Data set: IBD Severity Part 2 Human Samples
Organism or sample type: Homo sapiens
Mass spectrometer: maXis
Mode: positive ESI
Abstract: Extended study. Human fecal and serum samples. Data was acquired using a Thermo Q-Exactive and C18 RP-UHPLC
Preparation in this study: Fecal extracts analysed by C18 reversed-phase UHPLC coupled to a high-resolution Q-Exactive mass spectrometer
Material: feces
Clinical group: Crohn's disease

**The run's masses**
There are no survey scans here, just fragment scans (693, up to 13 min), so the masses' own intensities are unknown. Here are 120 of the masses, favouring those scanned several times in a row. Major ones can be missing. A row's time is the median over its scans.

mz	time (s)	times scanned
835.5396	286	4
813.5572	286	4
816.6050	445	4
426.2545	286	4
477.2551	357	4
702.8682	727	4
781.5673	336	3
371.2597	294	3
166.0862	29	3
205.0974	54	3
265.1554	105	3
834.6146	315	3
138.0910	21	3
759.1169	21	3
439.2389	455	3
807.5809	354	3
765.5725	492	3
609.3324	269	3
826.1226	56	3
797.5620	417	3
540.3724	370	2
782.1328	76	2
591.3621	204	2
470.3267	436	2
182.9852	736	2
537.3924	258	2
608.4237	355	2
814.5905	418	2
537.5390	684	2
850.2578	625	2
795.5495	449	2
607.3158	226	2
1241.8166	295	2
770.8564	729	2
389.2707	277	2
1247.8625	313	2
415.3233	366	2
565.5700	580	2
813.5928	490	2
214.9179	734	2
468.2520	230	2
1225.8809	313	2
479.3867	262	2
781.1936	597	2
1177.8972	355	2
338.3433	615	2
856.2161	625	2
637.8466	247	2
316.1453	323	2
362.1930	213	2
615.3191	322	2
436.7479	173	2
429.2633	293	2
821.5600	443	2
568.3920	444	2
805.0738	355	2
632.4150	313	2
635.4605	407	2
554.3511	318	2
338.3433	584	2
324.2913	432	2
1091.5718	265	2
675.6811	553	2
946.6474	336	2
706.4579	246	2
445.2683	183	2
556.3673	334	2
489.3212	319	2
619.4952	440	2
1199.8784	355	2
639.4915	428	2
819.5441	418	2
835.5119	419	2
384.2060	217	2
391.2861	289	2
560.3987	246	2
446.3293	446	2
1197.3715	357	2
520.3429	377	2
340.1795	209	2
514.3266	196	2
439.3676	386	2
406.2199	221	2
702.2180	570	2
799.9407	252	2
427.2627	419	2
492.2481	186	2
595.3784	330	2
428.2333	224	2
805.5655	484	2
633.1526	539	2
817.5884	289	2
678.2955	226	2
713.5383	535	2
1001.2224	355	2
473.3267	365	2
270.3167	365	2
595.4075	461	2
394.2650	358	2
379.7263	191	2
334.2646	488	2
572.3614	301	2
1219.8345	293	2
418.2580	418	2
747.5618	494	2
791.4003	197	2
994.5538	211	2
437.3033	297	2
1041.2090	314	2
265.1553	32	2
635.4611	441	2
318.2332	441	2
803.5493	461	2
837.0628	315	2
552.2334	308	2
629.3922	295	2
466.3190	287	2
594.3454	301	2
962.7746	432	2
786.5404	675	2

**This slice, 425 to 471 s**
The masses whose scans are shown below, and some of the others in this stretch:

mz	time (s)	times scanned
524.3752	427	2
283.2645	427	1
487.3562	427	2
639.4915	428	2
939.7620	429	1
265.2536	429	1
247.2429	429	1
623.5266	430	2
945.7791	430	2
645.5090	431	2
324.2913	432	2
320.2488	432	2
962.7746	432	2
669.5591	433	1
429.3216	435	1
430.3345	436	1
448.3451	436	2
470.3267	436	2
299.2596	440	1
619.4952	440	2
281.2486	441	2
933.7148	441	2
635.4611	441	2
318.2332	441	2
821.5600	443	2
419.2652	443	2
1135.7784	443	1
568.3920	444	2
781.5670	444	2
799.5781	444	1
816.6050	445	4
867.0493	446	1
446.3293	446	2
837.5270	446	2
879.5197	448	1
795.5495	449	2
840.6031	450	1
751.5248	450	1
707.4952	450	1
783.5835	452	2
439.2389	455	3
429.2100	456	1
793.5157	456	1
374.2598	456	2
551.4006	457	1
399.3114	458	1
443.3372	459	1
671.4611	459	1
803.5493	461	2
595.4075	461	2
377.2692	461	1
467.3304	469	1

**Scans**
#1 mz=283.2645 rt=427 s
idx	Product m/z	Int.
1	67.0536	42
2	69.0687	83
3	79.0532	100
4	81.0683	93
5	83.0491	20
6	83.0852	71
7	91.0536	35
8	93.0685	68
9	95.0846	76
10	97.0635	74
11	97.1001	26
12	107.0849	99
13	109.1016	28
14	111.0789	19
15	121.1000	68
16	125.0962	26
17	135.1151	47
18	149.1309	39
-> [M+H]+ of C18H34O2. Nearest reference: FA 18:1; the fit is partial. Compound class: fatty acid.
Peak formulas, by exact mass:
- 67.0536 C5H7+
- 69.0687 C5H9+
- 79.0532 C6H7+
- 81.0683 C6H9+
- 83.0491 C5H7O+
- 83.0852 C6H11+
- 91.0536 C7H7+
- 93.0685 C7H9+
- 95.0846 C7H11+
- 97.0635 C6H9O+
- 97.1001 C7H13+
- 107.0849 C8H11+
- 111.0789 C7H11O+
- 121.1000 C9H13+
- 135.1151 C10H15+
- 149.1309 C11H17+

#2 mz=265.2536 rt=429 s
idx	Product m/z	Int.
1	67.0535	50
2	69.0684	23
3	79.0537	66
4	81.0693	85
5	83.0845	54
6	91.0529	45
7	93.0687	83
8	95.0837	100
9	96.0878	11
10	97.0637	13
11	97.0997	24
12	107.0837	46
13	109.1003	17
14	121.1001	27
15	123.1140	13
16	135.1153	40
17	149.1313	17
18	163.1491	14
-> Comes out with scan 1, and together they fit one molecule, C18H34O2, as [M+H]+ there and [M+H-H2O]+ here. That would make the ion C18H33O+.
Peak formulas, by exact mass:
- 67.0535 C5H7+
- 69.0684 C5H9+
- 79.0537 C6H7+
- 81.0693 C6H9+
- 83.0845 C6H11+
- 91.0529 C7H7+
- 93.0687 C7H9+
- 97.0637 C6H9O+
- 97.0997 C7H13+
- 107.0837 C8H11+
- 109.1003 C8H13+
- 121.1001 C9H13+
- 135.1153 C10H15+
- 149.1313 C11H17+

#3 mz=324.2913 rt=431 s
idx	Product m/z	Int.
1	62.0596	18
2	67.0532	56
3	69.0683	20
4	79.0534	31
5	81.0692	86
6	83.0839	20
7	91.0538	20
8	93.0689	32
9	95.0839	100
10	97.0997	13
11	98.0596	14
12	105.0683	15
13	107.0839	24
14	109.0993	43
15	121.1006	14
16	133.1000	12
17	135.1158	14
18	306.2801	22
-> Likely formula C20H37NO2 ([M+H]+, ion C20H38NO2+). (p = 0.96).
Peak formulas, by exact mass:
- 62.0596 C2H8NO+
- 67.0532 C5H7+
- 79.0534 C6H7+
- 81.0692 C6H9+
- 83.0839 C6H11+
- 91.0538 C7H7+
- 93.0689 C7H9+
- 95.0839 C7H11+
- 97.0997 C7H13+
- 98.0596 C5H8NO+
- 105.0683 C8H9+
- 107.0839 C8H11+
- 121.1006 C9H13+
- 133.1000 C10H13+
- 135.1158 C10H15+

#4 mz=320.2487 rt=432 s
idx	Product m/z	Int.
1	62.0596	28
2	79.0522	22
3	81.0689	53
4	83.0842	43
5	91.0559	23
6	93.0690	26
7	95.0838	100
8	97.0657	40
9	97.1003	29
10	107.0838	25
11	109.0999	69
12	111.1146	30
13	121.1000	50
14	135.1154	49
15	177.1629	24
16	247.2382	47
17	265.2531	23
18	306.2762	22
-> Small ions: 109.0999 C8H13+, 97.1003 C7H13+, 93.0690 C7H9+, 83.0842 C6H11+, 81.0689 C6H9+, 62.0596 C2H8NO+. No formula scored well. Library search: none.

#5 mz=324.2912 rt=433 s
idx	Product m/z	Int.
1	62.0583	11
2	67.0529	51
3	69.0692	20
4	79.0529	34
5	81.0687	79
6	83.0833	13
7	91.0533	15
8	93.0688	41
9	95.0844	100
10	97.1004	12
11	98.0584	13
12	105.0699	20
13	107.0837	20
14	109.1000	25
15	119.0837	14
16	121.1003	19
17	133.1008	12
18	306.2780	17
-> Likely formula C20H37NO2 ([M+H]+, ion C20H38NO2+). (p = 0.95).
Peak formulas, by exact mass:
- 67.0529 C5H7+
- 69.0692 C5H9+
- 79.0529 C6H7+
- 81.0687 C6H9+
- 91.0533 C7H7+
- 93.0688 C7H9+
- 95.0844 C7H11+
- 97.1004 C7H13+
- 98.0584 C5H8NO+
- 105.0699 C8H9+
- 107.0837 C8H11+
- 109.1000 C8H13+
- 119.0837 C9H11+
- 121.1003 C9H13+
- 133.1008 C10H13+
- 306.2780 C20H36NO+ (loss of H2O)

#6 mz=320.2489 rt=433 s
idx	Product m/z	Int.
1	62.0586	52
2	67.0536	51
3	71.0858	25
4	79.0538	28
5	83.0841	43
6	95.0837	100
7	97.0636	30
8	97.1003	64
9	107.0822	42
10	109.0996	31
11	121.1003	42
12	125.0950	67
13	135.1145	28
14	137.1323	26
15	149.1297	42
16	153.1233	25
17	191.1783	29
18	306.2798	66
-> Small ions: 109.0996 C8H13+, 97.1003 C7H13+, 83.0841 C6H11+, 79.0538 C6H7+, 71.0858 C5H11+, 67.0536 C5H7+, 62.0586 C2H8NO+. No formula scored well. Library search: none.

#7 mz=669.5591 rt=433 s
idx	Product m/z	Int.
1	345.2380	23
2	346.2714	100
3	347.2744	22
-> Appears at about the same time as scan 3, and the two masses fit one molecule, C20H37NO2, as [M+H]+ there and [2M+Na]+ here. The ion is then C40H74N2NaO4+.
Peak formulas, by exact mass:
- 346.2714 C22H36NO2+

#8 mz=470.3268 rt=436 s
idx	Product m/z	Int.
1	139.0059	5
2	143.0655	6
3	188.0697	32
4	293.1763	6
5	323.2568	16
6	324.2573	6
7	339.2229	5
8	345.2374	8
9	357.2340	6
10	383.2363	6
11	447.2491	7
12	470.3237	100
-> Likely formula C27H45NO4 ([M+Na]+, ion C27H45NNaO4+). (p = 0.90). Likely class: Carboxylic acids and derivatives. A better scan would help confirm this.
Peak formulas, by exact mass:
- 188.0697 C11H10NO2+
- 323.2568 C20H35O3+
- 345.2374 C20H34NaO3+
- 470.3237 C27H45NNaO4+ precursor

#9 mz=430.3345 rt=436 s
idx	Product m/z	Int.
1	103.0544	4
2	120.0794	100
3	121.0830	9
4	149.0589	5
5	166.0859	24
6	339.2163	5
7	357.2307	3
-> A weak lead: FA 18:1 amide of phenylalanine, C27H43NO3, [M+H]+. (p = 0.53).
Peak formulas, by exact mass:
- 103.0544 C8H7+
- 120.0794 C8H10N+
- 149.0589 C9H9O2+
- 166.0859 C9H12NO2+

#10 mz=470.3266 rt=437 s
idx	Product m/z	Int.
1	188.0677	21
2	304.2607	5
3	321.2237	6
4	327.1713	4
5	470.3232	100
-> Best ion formula, uncertain: C27H45NNaO4+. (p = 0.64).
Peak formulas, by exact mass:
- 188.0677 C9H11NNaO2+
- 470.3232 C27H45NNaO4+ precursor

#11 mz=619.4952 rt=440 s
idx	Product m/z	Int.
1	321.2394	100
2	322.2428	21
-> Best ion formula, uncertain: C36H68NaO6+. (p = 0.82)

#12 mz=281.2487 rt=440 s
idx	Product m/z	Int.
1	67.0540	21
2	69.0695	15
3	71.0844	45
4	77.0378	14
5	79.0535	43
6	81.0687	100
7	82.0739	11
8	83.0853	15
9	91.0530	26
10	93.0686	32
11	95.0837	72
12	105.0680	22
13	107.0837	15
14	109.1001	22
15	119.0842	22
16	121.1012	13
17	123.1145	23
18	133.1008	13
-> A weak lead: FA 18:1;O, C18H34O3, [M+H-H2O]+. (p = 0.56).
Peak formulas, by exact mass:
- 67.0540 C5H7+
- 69.0695 C5H9+
- 71.0844 C5H11+
- 77.0378 C6H5+
- 79.0535 C6H7+
- 81.0687 C6H9+
- 83.0853 C6H11+
- 91.0530 C7H7+
- 93.0686 C7H9+
- 109.1001 C8H13+
- 119.0842 C9H11+
- 121.1012 C9H13+
- 133.1008 C10H13+

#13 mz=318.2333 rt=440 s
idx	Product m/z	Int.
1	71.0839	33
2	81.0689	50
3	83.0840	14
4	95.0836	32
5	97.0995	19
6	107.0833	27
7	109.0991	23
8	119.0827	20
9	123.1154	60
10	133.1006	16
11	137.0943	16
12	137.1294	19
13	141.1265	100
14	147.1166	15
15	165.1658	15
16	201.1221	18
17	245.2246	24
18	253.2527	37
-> Small ions: 97.0995 C7H13+, 83.0840 C6H11+, 81.0689 C6H9+. No formula scored well. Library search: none.

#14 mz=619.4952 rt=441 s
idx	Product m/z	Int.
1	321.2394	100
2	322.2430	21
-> Elutes with scan 12, and the two masses fit one molecule, C18H34O3, as [M+H-H2O]+ there and [2M+Na]+ here. The ion is then C36H68NaO6+.

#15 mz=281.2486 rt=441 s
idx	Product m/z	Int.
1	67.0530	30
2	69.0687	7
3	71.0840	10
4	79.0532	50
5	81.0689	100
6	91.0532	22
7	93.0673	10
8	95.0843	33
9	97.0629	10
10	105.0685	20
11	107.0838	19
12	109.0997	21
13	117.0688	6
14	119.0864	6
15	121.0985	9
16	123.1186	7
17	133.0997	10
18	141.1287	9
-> A weak lead: FA 18:1;O, C18H34O3, [M+H-H2O]+. (p = 0.56).
Peak formulas, by exact mass:
- 67.0530 C5H7+
- 69.0687 C5H9+
- 71.0840 C5H11+
- 79.0532 C6H7+
- 81.0689 C6H9+
- 91.0532 C7H7+
- 95.0843 C7H11+
- 105.0685 C8H9+
- 107.0838 C8H11+
- 109.0997 C8H13+
- 117.0688 C9H9+
- 133.0997 C10H13+

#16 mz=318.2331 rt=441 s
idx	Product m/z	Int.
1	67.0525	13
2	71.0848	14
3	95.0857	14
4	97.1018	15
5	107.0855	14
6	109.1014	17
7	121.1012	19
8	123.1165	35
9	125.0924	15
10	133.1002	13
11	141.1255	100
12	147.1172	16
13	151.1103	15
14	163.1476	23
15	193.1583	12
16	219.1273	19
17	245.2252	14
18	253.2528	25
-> Small ions: 107.0855 C8H11+, 95.0857 C7H11+, 71.0848 C5H11+. No formula scored well. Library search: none.

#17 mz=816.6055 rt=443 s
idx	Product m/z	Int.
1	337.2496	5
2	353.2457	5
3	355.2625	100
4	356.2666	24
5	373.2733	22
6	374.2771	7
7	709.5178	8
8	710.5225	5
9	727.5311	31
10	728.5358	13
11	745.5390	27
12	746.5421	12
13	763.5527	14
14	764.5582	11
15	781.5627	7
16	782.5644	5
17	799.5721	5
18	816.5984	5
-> Best ion formula, uncertain: C48H82NO9+. (p = 0.72).
Peak formulas, by exact mass:
- 337.2496 C24H33O+
- 353.2457 C24H33O2+
- 355.2625 C24H35O2+
- 709.5178 C41H73O9+
- 727.5311 C44H73NO7+•
- 745.5390 C48H73O6+
- 763.5527 C44H77NO9+•
- 764.5582 C44H78NO9+ (loss of C4H4)
- 816.5984 C48H82NO9+ precursor

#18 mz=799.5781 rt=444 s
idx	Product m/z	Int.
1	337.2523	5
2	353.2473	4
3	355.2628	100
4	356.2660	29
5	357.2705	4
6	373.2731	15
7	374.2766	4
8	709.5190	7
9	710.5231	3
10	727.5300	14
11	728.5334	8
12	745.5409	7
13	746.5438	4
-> [M+H]+ of C48H78O9; a weak lead is CC(CCC(=O)OC1CCC2(C)C(C1)CC(O)C1C2CC(O)C2(C)C(C(C)CCC(=O)O)CCC12)C1CCC2C3C(O)CC4CC(O)CCC4(C)C3CC(O)C12C or something close to it. (p = 0.52).
Chance of each structure for C48H78O9 [M+H]+:
- CC(CCC(=O)OC1CCC2(C)C(C1)CC(O)C1C2CC(O)C2(C)C(C(C)CCC(=O)O)CCC12)C1CCC2C3C(O)CC4CC(O)CCC4(C)C3CC(O)C12C: 0.36
- CC(CCC(=O)OC(=O)CCC(C)C1CCC2C3C(O)CC4CC(O)CCC4(C)C3CC(O)C12C)C1CCC2C3C(O)CC4CC(O)CCC4(C)C3CC(O)C12C: 0.07
- other: 0.57
Peak formulas, by exact mass:
- 337.2523 C24H33O+
- 355.2628 C24H35O2+
- 373.2731 C24H37O3+
- 709.5190 C41H73O9+ (loss of C7H6)

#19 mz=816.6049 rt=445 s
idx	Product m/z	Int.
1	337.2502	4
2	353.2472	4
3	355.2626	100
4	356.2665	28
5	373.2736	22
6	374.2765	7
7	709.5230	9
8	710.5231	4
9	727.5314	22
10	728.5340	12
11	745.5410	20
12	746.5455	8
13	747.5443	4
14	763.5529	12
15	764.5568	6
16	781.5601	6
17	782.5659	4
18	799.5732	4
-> Comes out with scan 18, and the two masses fit one molecule, C48H78O9, as [M+H]+ there and [M+NH4]+ here. So this ion is probably C48H82NO9+.
Peak formulas, by exact mass:
- 353.2472 C24H33O2+
- 355.2626 C24H35O2+
- 373.2736 C27H35N+•
- 727.5314 C44H73NO7+•
- 728.5340 C48H72O5+•
- 745.5410 C44H75NO8+•
- 763.5529 C44H77NO9+•
- 764.5568 C44H78NO9+ (loss of C4H4)
- 781.5601 C48H77O8+ (loss of H2O + NH3)

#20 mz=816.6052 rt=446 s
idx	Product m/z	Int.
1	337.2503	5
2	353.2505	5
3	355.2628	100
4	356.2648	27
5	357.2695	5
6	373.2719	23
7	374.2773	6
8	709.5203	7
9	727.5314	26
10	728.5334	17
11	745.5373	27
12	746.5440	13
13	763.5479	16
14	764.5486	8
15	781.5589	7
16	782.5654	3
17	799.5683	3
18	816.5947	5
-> Appears at about the same time as scan 18, and together they fit one molecule, C48H78O9, as [M+H]+ there and [M+NH4]+ here. So this ion is probably C48H82NO9+.
Peak formulas, by exact mass:
- 337.2503 C24H33O+
- 353.2505 C17H37O7+
- 355.2628 C24H35O2+
- 373.2719 C24H37O3+
- 709.5203 C41H73O9+
- 727.5314 C44H73NO7+•
- 728.5334 C48H72O5+•
- 745.5373 C48H73O6+
- 746.5440 C48H74O6+•
- 763.5479 C48H75O7+ (loss of 2 H2O + NH3)
- 781.5589 C48H77O8+ (loss of H2O + NH3)
- 816.5947 C48H82NO9+ precursor

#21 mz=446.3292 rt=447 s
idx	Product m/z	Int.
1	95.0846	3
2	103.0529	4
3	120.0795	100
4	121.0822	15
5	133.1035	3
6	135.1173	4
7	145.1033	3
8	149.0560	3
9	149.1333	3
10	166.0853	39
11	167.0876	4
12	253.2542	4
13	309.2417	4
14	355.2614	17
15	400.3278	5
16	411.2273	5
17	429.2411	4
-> Precursor loses C3H9NO2 to 355.2614. Small ions: 120.0795 C8H10N+. Often a marker: 120.0795 (phenylalanine immonium); isomers are possible. No formula scored well. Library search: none.

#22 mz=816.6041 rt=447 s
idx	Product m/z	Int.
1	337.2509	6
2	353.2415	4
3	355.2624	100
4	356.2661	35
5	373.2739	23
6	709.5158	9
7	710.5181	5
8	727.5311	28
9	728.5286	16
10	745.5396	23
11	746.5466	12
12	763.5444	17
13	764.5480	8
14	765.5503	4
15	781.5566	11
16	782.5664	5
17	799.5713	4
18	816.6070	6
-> Elutes with scan 18, and together they fit one molecule, C48H78O9, as [M+H]+ there and [M+NH4]+ here. So this ion is probably C48H82NO9+.
Peak formulas, by exact mass:
- 337.2509 C24H33O+
- 355.2624 C24H35O2+
- 373.2739 C27H35N+•
- 709.5158 C41H73O9+
- 710.5181 C40H72NO9+
- 727.5311 C44H73NO7+•
- 728.5286 C48H72O5+•
- 745.5396 C44H75NO8+•
- 746.5466 C44H76NO8+ (loss of C4H6O)
- 763.5444 C48H75O7+ (loss of 2 H2O + NH3)
- 781.5566 C48H77O8+ (loss of H2O + NH3)

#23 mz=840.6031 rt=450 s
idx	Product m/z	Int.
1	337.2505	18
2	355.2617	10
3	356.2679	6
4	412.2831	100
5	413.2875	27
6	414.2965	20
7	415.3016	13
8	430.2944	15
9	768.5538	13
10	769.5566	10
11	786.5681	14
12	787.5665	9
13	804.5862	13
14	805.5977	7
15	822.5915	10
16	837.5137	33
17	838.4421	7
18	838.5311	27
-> Likely formula C50H81NO9 ([M+H]+, ion C50H82NO9+). (p = 0.87).
Chance of each structure for C50H81NO9 [M+H]+:
- CC(CCC(=O)OC1CCC2(C)C(C1)CC(O)C1C2CC(O)C2(C)C(C(C)CCC(=O)NCC(=O)O)CCC12)C1CCC2C3C(O)CC4CC(O)CCC4(C)C3CCC12C (in silico): 0.08
- CC(CCC(=O)O)C1CCC2C3C(O)CC4CC(OC(=O)CNC(=O)CCC(C)C5CCC6C7C(O)CC8CC(O)CCC8(C)C7CC(O)C56C)CCC4(C)C3CCC12C (in silico): 0.04
- CC(CCC(=O)NCC(=O)O)C1CCC2C3C(O)CC4CC(OC(=O)CCC(C)C5CCC6C7C(O)CC8CC(O)CCC8(C)C7CC(O)C56C)CCC4(C)C3CCC12C (in silico): 0.04
- other: 0.84
Peak formulas, by exact mass:
- 337.2505 C24H33O+
- 355.2617 C24H35O2+
- 412.2831 C26H38NO3+
- 414.2965 C26H40NO3+
- 415.3016 C23H43O6+
- 430.2944 C26H40NO4+
- 768.5538 C50H74NO5+
- 769.5566 C47H77O8+ (loss of C3H5NO)
- 787.5665 C47H79O9+ (loss of C3H3N)

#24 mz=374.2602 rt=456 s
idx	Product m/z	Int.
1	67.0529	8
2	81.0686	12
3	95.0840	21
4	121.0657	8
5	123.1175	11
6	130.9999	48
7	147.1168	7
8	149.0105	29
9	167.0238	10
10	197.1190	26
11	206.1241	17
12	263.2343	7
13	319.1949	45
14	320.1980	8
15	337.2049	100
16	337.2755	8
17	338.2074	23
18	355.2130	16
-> Small ions: 147.1168 C11H15+, 81.0686 C6H9+, 67.0529 C5H7+. No formula scored well. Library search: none.

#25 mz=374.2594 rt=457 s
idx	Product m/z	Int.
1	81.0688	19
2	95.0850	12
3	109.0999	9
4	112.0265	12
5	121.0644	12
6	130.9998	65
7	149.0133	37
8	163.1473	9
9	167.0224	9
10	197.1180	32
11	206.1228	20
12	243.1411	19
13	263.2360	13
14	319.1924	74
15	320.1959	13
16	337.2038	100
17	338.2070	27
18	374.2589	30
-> Small ions: 163.1473 C12H19+, 121.0644 C8H9O+, 109.0999 C8H13+, 95.0850 C7H11+, 81.0688 C6H9+. No formula scored well. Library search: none.

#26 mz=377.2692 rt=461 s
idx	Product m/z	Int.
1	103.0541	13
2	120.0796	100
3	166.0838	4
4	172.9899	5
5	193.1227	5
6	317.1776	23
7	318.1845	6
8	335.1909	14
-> Small ions: 120.0796 C8H10N+, 103.0541 C8H7+. Often a marker: 120.0796 (phenylalanine immonium); isomers are possible. No formula scored well. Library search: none.

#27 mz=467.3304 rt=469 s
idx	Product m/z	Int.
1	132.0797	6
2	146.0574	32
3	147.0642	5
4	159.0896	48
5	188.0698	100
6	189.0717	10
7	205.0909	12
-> FA 18:2 amide of tryptophan, C29H42N2O3, [M+H]+ (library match). Belongs to N-acyl amide.
Peak formulas, by exact mass:
- 132.0797 C9H10N+
- 159.0896 C10H11N2+
- 188.0698 C11H10NO2+

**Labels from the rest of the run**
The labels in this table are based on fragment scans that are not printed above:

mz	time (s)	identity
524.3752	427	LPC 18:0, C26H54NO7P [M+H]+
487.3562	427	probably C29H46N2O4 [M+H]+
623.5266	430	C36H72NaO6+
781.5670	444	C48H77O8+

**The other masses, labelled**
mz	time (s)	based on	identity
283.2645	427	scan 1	tentatively FA 18:1 or an isomer, C18H34O2 [M+H]+
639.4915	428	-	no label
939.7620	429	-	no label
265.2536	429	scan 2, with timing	probably [M+H-H2O]+ of the molecule that gives 283.2645 (tentatively FA 18:1 or an isomer)
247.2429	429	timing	probably [M+H-2H2O]+ of the molecule that gives 283.2645 (tentatively FA 18:1 or an isomer)
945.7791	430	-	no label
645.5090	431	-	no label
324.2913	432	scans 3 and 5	probably C20H37NO2 [M+H]+
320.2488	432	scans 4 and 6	no label
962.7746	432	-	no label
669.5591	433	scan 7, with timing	probably [2M+Na]+ of the molecule that gives 324.2913 (C20H37NO2)
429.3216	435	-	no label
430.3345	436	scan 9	tentatively FA 18:1 amide of phenylalanine, C27H43NO3 [M+H]+
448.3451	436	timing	probably [M+H]+ of the molecule that gives 470.3267 (C27H45NO4)
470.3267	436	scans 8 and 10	probably C27H45NO4 [M+Na]+
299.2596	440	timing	probably [M+H]+ of the molecule that gives 281.2486 (tentatively FA 18:1;O)
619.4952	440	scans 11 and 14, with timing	probably [2M+Na]+ of the molecule that gives 281.2486 (tentatively FA 18:1;O)
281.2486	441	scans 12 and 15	tentatively FA 18:1;O, C18H34O3 [M+H-H2O]+
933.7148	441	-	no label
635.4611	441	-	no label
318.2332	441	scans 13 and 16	no label
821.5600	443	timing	probably [M+Na]+ of the molecule that gives 799.5781 (C48H78O9)
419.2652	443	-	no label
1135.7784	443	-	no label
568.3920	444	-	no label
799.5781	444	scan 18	tentatively CC(CCC(=O)OC1CCC2(C)C(C1)CC(O)C1C2CC(O)C2(C)C(C(C)CCC(=O)O)CCC12)C1CCC2C3C(O)CC4CC(O)CCC4(C)C3CC(O)C12C or an isomer, C48H78O9 [M+H]+
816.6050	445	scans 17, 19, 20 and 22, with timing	probably [M+NH4]+ of the molecule that gives 799.5781 (C48H78O9)
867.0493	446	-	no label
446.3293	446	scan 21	no label
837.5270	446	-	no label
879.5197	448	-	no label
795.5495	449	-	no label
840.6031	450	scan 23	probably C50H81NO9 [M+H]+
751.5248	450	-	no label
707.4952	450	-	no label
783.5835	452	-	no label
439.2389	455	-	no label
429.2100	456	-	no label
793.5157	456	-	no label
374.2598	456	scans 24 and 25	no label
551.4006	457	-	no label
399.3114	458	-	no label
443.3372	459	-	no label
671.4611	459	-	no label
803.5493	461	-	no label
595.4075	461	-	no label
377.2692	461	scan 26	no label
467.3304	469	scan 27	putatively FA 18:2 amide of tryptophan, C29H42N2O3 [M+H]+

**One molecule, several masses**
- At 427 s, 3 masses probably come from one molecule, tentatively FA 18:1 or an isomer (C18H34O2): 283.2645 [M+H]+, 265.2536 [M+H-H2O]+ and 247.2429 [M+H-2H2O]+.
- At 432 s, 2 masses probably come from one molecule, C20H37NO2: 324.2913 [M+H]+ and 669.5591 [2M+Na]+.
- At 436 s, 2 masses probably come from one molecule, C27H45NO4: 470.3267 [M+Na]+ and 448.3451 [M+H]+.
- At 441 s, 3 masses probably come from one molecule, tentatively FA 18:1;O (C18H34O3): 281.2486 [M+H-H2O]+, 299.2596 [M+H]+ and 619.4952 [2M+Na]+.
- At 444 s, 3 masses probably come from one molecule, tentatively CC(CCC(=O)OC1CCC2(C)C(C1)CC(O)C1C2CC(O)C2(C)C(C(C)CCC(=O)O)CCC12)C1CCC2C3C(O)CC4CC(O)CCC4(C)C3CC(O)C12C or an isomer (C48H78O9): 799.5781 [M+H]+, 821.5600 [M+Na]+ and 816.6050 [M+NH4]+.